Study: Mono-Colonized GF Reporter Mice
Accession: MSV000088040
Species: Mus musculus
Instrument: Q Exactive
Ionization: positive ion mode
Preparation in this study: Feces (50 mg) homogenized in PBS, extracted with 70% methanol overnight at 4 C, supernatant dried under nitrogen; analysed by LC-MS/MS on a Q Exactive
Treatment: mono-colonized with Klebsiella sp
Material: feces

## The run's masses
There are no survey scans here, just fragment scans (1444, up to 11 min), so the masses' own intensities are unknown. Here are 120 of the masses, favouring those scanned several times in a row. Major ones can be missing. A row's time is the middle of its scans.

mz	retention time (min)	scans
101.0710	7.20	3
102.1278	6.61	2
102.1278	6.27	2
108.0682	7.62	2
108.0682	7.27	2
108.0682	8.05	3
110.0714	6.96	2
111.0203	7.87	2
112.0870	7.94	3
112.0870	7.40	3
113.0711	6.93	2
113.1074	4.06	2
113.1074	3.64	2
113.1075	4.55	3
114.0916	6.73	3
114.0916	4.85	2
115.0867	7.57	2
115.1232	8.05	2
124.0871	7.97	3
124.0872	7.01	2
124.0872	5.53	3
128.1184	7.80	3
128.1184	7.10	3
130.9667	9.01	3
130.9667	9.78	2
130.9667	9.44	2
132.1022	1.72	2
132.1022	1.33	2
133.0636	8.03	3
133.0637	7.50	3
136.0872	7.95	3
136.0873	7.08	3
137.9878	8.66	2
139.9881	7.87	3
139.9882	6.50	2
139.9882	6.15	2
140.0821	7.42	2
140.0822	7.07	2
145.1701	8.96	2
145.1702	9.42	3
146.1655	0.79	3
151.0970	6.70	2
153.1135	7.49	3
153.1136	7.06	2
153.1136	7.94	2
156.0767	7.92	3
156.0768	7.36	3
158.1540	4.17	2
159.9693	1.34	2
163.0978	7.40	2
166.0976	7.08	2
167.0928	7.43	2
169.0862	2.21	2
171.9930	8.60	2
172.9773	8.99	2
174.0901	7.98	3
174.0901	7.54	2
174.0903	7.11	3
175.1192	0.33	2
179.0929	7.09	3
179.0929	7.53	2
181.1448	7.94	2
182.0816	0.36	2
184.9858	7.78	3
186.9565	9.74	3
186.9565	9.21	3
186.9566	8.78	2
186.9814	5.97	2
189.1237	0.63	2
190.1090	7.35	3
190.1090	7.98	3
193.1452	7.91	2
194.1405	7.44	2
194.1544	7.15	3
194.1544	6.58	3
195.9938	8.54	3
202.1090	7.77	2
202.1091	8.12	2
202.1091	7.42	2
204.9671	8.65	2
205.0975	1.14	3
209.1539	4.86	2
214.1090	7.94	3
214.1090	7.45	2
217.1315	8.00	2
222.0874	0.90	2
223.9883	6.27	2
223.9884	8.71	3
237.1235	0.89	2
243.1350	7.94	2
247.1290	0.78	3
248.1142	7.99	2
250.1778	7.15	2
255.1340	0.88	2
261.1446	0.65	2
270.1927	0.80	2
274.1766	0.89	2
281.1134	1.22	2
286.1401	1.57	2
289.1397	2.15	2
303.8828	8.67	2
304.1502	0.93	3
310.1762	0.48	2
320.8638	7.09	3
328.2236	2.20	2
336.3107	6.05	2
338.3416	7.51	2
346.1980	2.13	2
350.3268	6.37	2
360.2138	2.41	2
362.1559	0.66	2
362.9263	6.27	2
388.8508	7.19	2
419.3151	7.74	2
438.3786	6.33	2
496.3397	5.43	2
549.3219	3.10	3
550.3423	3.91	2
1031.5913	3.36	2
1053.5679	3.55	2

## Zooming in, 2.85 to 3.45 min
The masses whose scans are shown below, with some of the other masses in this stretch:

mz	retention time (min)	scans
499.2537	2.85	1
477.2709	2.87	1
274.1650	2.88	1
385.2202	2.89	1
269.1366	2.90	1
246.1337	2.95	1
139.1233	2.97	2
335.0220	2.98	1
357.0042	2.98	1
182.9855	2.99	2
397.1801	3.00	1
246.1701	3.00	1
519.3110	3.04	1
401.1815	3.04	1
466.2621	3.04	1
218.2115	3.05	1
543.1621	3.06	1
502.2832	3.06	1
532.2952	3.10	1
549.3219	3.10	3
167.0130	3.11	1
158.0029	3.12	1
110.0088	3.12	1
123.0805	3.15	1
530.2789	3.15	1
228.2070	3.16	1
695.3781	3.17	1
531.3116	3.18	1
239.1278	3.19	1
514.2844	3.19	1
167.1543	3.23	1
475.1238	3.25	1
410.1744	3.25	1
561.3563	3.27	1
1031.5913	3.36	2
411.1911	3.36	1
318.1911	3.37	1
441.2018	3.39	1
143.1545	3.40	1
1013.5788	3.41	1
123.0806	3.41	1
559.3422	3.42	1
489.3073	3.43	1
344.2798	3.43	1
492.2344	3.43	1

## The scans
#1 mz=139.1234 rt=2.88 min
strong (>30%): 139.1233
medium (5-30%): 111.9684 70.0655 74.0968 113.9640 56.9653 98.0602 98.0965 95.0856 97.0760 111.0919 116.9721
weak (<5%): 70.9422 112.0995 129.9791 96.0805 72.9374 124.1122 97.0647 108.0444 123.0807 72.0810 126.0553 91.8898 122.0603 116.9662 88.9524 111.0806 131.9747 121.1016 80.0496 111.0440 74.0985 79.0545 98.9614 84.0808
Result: Best ion formula, uncertain: C8H15N2+. The call may need more than this one scan.

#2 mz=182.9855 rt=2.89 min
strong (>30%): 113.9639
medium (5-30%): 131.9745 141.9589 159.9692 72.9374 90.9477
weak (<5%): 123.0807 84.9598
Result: Reads as inorganic or metal-containing ion.

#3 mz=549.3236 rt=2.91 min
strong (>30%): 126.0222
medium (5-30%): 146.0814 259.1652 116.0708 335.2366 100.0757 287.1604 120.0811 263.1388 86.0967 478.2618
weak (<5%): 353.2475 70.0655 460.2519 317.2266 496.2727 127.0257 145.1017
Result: Small ions: 146.0814 C6H12NO3+, 120.0811 C8H10N+, 116.0708 C5H10NO2+, 100.0757 C5H10NO+, 86.0967 C5H12N+.

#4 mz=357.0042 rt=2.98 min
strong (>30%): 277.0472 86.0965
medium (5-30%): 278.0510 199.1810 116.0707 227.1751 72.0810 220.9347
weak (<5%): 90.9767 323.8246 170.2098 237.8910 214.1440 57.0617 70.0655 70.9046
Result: Precursor loses SO3 to 277.0472. Small ions: 116.0707 C5H10NO2+, 86.0965 C5H12N+, 72.0810 C4H10N+. Often a marker: 86.0965 (leucine or isoleucine immonium); isomers are possible.

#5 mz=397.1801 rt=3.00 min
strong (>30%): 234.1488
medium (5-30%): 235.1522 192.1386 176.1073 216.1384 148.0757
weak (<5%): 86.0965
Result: Best ion formula, uncertain: C19H29N2O5S+. Class: Carboxylic acids and derivatives.
Fragment ions: 234.1488 C14H20NO2+; 216.1384 C14H18NO+; 192.1386 C12H18NO+; 176.1073 C11H14NO+; 148.0757 C9H10NO+; 86.0965 C5H12N+

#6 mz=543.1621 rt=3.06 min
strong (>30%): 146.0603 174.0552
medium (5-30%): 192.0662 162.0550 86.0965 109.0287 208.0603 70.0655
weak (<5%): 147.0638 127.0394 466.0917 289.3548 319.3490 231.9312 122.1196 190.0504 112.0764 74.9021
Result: Tentative formulas, best first: C26H27N2O11+ 0.09. Small ions: 109.0287 C6H5O2+, 86.0965 C5H12N+, 70.0655 C4H8N+.

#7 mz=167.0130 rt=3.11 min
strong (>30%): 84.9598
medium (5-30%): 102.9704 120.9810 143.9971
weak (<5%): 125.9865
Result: Reads as inorganic or metal-containing ion.

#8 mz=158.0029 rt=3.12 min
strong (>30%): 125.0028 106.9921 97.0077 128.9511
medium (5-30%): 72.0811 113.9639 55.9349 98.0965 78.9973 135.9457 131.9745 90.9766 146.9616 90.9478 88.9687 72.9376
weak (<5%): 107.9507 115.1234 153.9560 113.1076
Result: Unassigned.

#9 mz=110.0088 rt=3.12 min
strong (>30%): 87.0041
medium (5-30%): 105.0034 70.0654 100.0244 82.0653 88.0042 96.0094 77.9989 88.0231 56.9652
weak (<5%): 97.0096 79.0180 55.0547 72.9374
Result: Probably not a sample metabolite as such: magnesium adduct ion, MgC3H4NO2+.

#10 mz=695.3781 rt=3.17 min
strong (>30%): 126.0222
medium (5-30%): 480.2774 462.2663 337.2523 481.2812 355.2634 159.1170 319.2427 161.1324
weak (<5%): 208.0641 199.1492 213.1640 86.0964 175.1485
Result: C32H59N2O12S+; most likely C32H55NO12S as [M+NH4]+. No structure assigned.
Fragment ions: 355.2634 C24H35O2+; 208.0641 C7H14NO4S+; 199.1492 C15H19+; 161.1324 C12H17+; 159.1170 C12H15+; 126.0222 C2H8NO3S+

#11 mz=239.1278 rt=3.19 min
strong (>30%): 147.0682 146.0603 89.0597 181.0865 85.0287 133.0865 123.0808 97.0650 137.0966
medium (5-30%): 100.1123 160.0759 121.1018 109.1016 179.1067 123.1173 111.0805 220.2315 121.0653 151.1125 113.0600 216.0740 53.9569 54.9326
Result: Best ion formula, uncertain: C13H19O4+.
Candidates for C13H18O4 [M+H]+, with the chance of each: 8% CC(=O)OC1=CC(OC(C)=O)C2CC1C2(C)C; 3% (5,8,8-trimethyl-2,3-dioxo-6-bicyclo[3.2.1]octanyl) acetate, CC(=O)OC1CC2C(=O)C(=O)CC1(C)C2(C)C; 89% other
Fragment ions: 181.0865 C10H13O3+ (loss of C3H6O); 179.1067 C11H15O2+ (loss of C2H4O2); 151.1125 C10H15O+ (loss of C3H4O3); 137.0966 C9H13O+; 133.0865 C6H13O3+; 123.1173 C9H15+; 123.0808 C8H11O+; 121.1018 C9H13+; 121.0653 C8H9O+; 113.0600 C6H9O2+; 111.0805 C7H11O+; 109.1016 C8H13+; 97.0650 C6H9O+; 89.0597 C4H9O2+; 85.0287 C4H5O2+

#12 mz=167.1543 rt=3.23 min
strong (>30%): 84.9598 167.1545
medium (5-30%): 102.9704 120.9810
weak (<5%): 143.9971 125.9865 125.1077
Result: Best ion formula, uncertain: C10H19N2+. The call may need more than this one scan. Much of the strong signal is not assigned to this ion.

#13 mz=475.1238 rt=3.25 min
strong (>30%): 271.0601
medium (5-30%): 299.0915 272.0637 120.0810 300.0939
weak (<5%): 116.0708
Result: C23H23O11+; most likely C23H22O11 as [M+H]+. No structure assigned.
Candidates for C23H22O11 [M+H]+, with the chance of each: 9% CCOc1ccc(-c2cc(=O)c3c(O)cc(OC4OC(C(=O)O)C(O)C(O)C4O)cc3o2)cc1 (in silico); 8% CCOc1cc(O)c2c(=O)cc(-c3ccc(OC4OC(C(=O)O)C(O)C(O)C4O)cc3)oc2c1 (in silico); 83% other
Fragment ions: 299.0915 C17H15O5+; 271.0601 C15H11O5+

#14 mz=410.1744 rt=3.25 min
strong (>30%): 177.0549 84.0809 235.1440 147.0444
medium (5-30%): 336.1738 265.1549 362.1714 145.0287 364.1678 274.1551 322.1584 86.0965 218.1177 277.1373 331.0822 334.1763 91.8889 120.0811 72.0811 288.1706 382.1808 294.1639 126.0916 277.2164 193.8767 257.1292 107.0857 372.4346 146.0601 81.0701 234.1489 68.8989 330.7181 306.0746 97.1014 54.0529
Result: C19H28N3O5S+; most likely C19H27N3O5S as [M+H]+. No structure assigned.
Fragment ions: 382.1808 C18H28N3O4S+ (loss of CO); 364.1678 C18H26N3O3S+ (loss of CH2O2); 362.1714 C18H24N3O5+ (loss of CH4S); 336.1738 C17H26N3O2S+ (loss of C2H2O3); 334.1763 C17H24N3O4+ (loss of C2H4OS); 322.1584 C16H24N3O2S+ (loss of C3H4O3); 294.1639 C15H24N3OS+; 288.1706 C16H22N3O2+; 277.2164 C16H27N3O+•; 277.1373 C15H21N2OS+; 274.1551 C15H20N3O2+; 265.1549 C14H21N2O3+; 257.1292 C15H17N2O2+; 235.1440 C13H19N2O2+; 234.1489 C14H20NO2+; 218.1177 C13H16NO2+; 177.0549 C10H9O3+; 147.0444 C9H7O2+; 146.0601 C9H8NO+; 145.0287 C9H5O2+; 126.0916 C7H12NO+; 120.0811 C8H10N+; 107.0857 C8H11+; 97.1014 C7H13+; 86.0965 C5H12N+; 84.0809 C5H10N+; 81.0701 C6H9+; 72.0811 C4H10N+

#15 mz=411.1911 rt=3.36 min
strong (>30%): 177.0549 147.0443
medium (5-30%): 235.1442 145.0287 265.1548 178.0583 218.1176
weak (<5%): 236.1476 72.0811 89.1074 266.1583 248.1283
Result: [M+H]+ of C23H26N2O5, probably COc1cc(C=CC(=O)NCCCCNC(=O)C=Cc2ccc(O)cc2)ccc1O.
Candidates for C23H26N2O5 [M+H]+, with the chance of each: 72% COc1cc(C=CC(=O)NCCCCNC(=O)C=Cc2ccc(O)cc2)ccc1O; 4% Coumaroyl feruloylputrescine, COc1cc(C=CC(=O)N(CCCCN)C(=O)C=Cc2ccc(O)cc2)ccc1O; 24% other
Fragment ions: 265.1548 C14H21N2O3+; 235.1442 C13H19N2O2+ (*NCCCCNC(=O)C=Cc1ccc(O)cc1); 218.1176 C13H16NO2+ (*CCCCNC(=O)C=Cc1ccc(O)cc1); 177.0549 C10H9O3+ feruloyl acylium; 147.0443 C9H7O2+ coumaroyl acylium; 145.0287 C9H5O2+; 72.0811 C4H10N+

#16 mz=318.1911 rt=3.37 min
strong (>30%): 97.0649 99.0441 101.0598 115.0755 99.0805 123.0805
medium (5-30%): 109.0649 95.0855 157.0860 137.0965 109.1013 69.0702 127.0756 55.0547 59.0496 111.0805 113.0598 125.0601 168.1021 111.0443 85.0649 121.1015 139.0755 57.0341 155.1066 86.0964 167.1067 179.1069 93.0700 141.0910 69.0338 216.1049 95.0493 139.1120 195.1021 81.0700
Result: C15H28NO6+; most likely C15H24O6 as [M+NH4]+. No structure assigned.
Candidates for C15H24O6 [M+NH4]+, with the chance of each: 11% CC=COC1C(C2COC(C)(C)O2)OC2OC(C)(C)OC21; 89% other
Fragment ions: 168.1021 C9H14NO2+; 167.1067 C10H15O2+; 157.0860 C8H13O3+; 155.1066 C9H15O2+; 141.0910 C8H13O2+; 139.1120 C9H15O+; 139.0755 C8H11O2+; 137.0965 C9H13O+; 127.0756 C7H11O2+; 125.0601 C7H9O2+; 123.0805 C8H11O+; 121.1015 C9H13+; 115.0755 C6H11O2+; 113.0598 C6H9O2+; 111.0805 C7H11O+; 111.0443 C6H7O2+; 109.1013 C8H13+; 109.0649 C7H9O+; 101.0598 C5H9O2+; 99.0805 C6H11O+; 99.0441 C5H7O2+; 97.0649 C6H9O+; 95.0855 C7H11+; 95.0493 C6H7O+; 93.0700 C7H9+; 85.0649 C5H9O+; 81.0700 C6H9+; 69.0702 C5H9+; 69.0338 C4H5O+; 59.0496 C3H7O+; 57.0341 C3H5O+; 55.0547 C4H7+

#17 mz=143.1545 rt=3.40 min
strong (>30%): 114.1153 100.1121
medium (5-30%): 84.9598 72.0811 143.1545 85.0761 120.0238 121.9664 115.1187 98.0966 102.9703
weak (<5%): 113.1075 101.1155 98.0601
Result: C8H19N2+; most likely C8H18N2 as [M+H]+. No structure assigned.
Fragment ions: 143.1545 C8H19N2+ (precursor); 113.1075 C6H13N2+ (loss of C2H6); 100.1121 C6H14N+ (loss of C2H5N); 98.0966 C6H12N+ (loss of C2H7N); 85.0761 C4H9N2+ (loss of C4H10); 72.0811 C4H10N+ (loss of C4H9N)

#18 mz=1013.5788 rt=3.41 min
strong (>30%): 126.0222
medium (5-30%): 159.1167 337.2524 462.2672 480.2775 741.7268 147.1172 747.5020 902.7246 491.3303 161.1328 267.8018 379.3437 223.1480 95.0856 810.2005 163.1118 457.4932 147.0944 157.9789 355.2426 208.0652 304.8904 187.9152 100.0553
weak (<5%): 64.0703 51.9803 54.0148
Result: Best ion formula, uncertain: C52H89N2O13S2+. This ion alone may not settle the call.
Fragment ions: 462.2672 C26H40NO4S+; 304.8904 C4HO12S2+; 163.1118 C11H15O+; 161.1328 C12H17+; 159.1167 C12H15+; 147.1172 C11H15+; 147.0944 C6H15N2S+; 126.0222 C2H8NO3S+; 95.0856 C7H11+

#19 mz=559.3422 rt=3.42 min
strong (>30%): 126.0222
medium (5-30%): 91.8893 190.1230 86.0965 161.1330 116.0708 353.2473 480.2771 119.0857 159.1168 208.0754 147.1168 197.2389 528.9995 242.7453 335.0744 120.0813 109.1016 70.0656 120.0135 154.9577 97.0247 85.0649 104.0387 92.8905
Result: C28H51N2O7S+; most likely C28H47NO7S as [M+NH4]+. No structure assigned. Class: Steroids and steroid derivatives.
Candidates for C28H47NO7S [M+NH4]+, with the chance of each: 43% CC(=O)OC1CCC2(C)C(C1)CC(O)C1C2CCC2(C)C(C(C)CCC(=O)NCCS(=O)(=O)O)CCC12; 57% other
Fragment ions: 480.2771 C26H42NO5S+; 353.2473 C16H37N2O4S+; 208.0754 C14H10NO+; 190.1230 C12H16NO+; 161.1330 C12H17+; 159.1168 C12H15+; 147.1168 C11H15+; 126.0222 C2H8NO3S+; 120.0813 C8H10N+; 119.0857 C9H11+; 116.0708 C5H10NO2+; 109.1016 C8H13+; 86.0965 C5H12N+; 85.0649 C5H9O+; 70.0656 C4H8N+

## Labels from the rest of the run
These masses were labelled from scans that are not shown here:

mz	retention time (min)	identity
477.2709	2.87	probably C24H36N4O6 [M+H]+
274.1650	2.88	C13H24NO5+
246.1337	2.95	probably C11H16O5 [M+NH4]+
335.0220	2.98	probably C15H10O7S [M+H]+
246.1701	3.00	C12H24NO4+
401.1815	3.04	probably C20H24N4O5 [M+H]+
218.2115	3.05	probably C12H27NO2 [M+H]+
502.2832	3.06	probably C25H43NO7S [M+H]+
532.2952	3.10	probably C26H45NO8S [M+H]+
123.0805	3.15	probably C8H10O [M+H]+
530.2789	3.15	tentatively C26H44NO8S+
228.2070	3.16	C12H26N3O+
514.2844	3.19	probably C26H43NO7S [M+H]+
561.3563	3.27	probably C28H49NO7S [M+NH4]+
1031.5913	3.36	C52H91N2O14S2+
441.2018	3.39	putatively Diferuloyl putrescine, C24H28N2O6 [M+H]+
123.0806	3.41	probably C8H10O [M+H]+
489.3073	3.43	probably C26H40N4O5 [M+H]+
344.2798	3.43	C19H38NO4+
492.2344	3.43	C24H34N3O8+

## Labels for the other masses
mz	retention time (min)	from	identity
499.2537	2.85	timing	probably [M+Na]+ of the molecule that gives 477.2709 (C24H36N4O6)
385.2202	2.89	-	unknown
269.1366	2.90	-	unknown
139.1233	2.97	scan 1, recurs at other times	tentatively C8H15N2+ (perhaps background, or a peak's tail)
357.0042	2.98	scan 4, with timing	probably [M+Na]+ of the molecule that gives 335.0220 (C15H10O7S)
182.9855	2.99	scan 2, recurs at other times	probably an inorganic or metal-containing ion (perhaps background, or a peak's tail)
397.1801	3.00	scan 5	tentatively C19H29N2O5S+
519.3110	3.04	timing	probably [M+NH4]+ of the molecule that gives 502.2832 (C25H43NO7S)
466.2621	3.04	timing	probably [M+H-2H2O]+ of the molecule that gives 502.2832 (C25H43NO7S)
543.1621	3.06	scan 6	unknown
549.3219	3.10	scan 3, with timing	probably [M+NH4]+ of the molecule that gives 532.2952 (C26H45NO8S)
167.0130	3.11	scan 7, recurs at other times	probably an inorganic or metal-containing ion (perhaps background, or a peak's tail)
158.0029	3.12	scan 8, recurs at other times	unknown (perhaps background, or a peak's tail)
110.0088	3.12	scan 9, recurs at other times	probably a magnesium adduct ion (perhaps background, or a peak's tail)
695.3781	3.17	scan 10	probably C32H55NO12S [M+NH4]+
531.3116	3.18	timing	probably [M+NH4]+ of the molecule that gives 514.2844 (C26H43NO7S)
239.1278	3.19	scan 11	tentatively C13H19O4+
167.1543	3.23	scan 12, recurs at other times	tentatively C10H19N2+ (the spectrum may be mixed) (perhaps background, or a peak's tail)
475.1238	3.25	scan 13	probably C23H22O11 [M+H]+
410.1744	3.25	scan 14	probably C19H27N3O5S [M+H]+
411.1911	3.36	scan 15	likely COc1cc(C=CC(=O)NCCCCNC(=O)C=Cc2ccc(O)cc2)ccc1O, C23H26N2O5 [M+H]+
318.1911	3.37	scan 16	probably C15H24O6 [M+NH4]+
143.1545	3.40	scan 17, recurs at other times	probably C8H18N2 [M+H]+ (perhaps background, or a peak's tail)
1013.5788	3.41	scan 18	tentatively C52H89N2O13S2+
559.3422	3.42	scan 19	probably C28H47NO7S [M+NH4]+

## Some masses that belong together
- At 2.87 min, 2 masses probably come from one molecule, C24H36N4O6: 477.2709 [M+H]+ and 499.2537 [M+Na]+.
- At 2.98 min, 2 masses probably come from one molecule, C15H10O7S: 335.0220 [M+H]+ and 357.0042 [M+Na]+.
- At 3.06 min, 3 masses probably come from one molecule, C25H43NO7S: 502.2832 [M+H]+, 519.3110 [M+NH4]+ and 466.2621 [M+H-2H2O]+.
- At 3.10 min, 2 masses probably come from one molecule, C26H45NO8S: 532.2952 [M+H]+ and 549.3219 [M+NH4]+.
- At 3.19 min, 2 masses probably come from one molecule, C26H43NO7S: 514.2844 [M+H]+ and 531.3116 [M+NH4]+.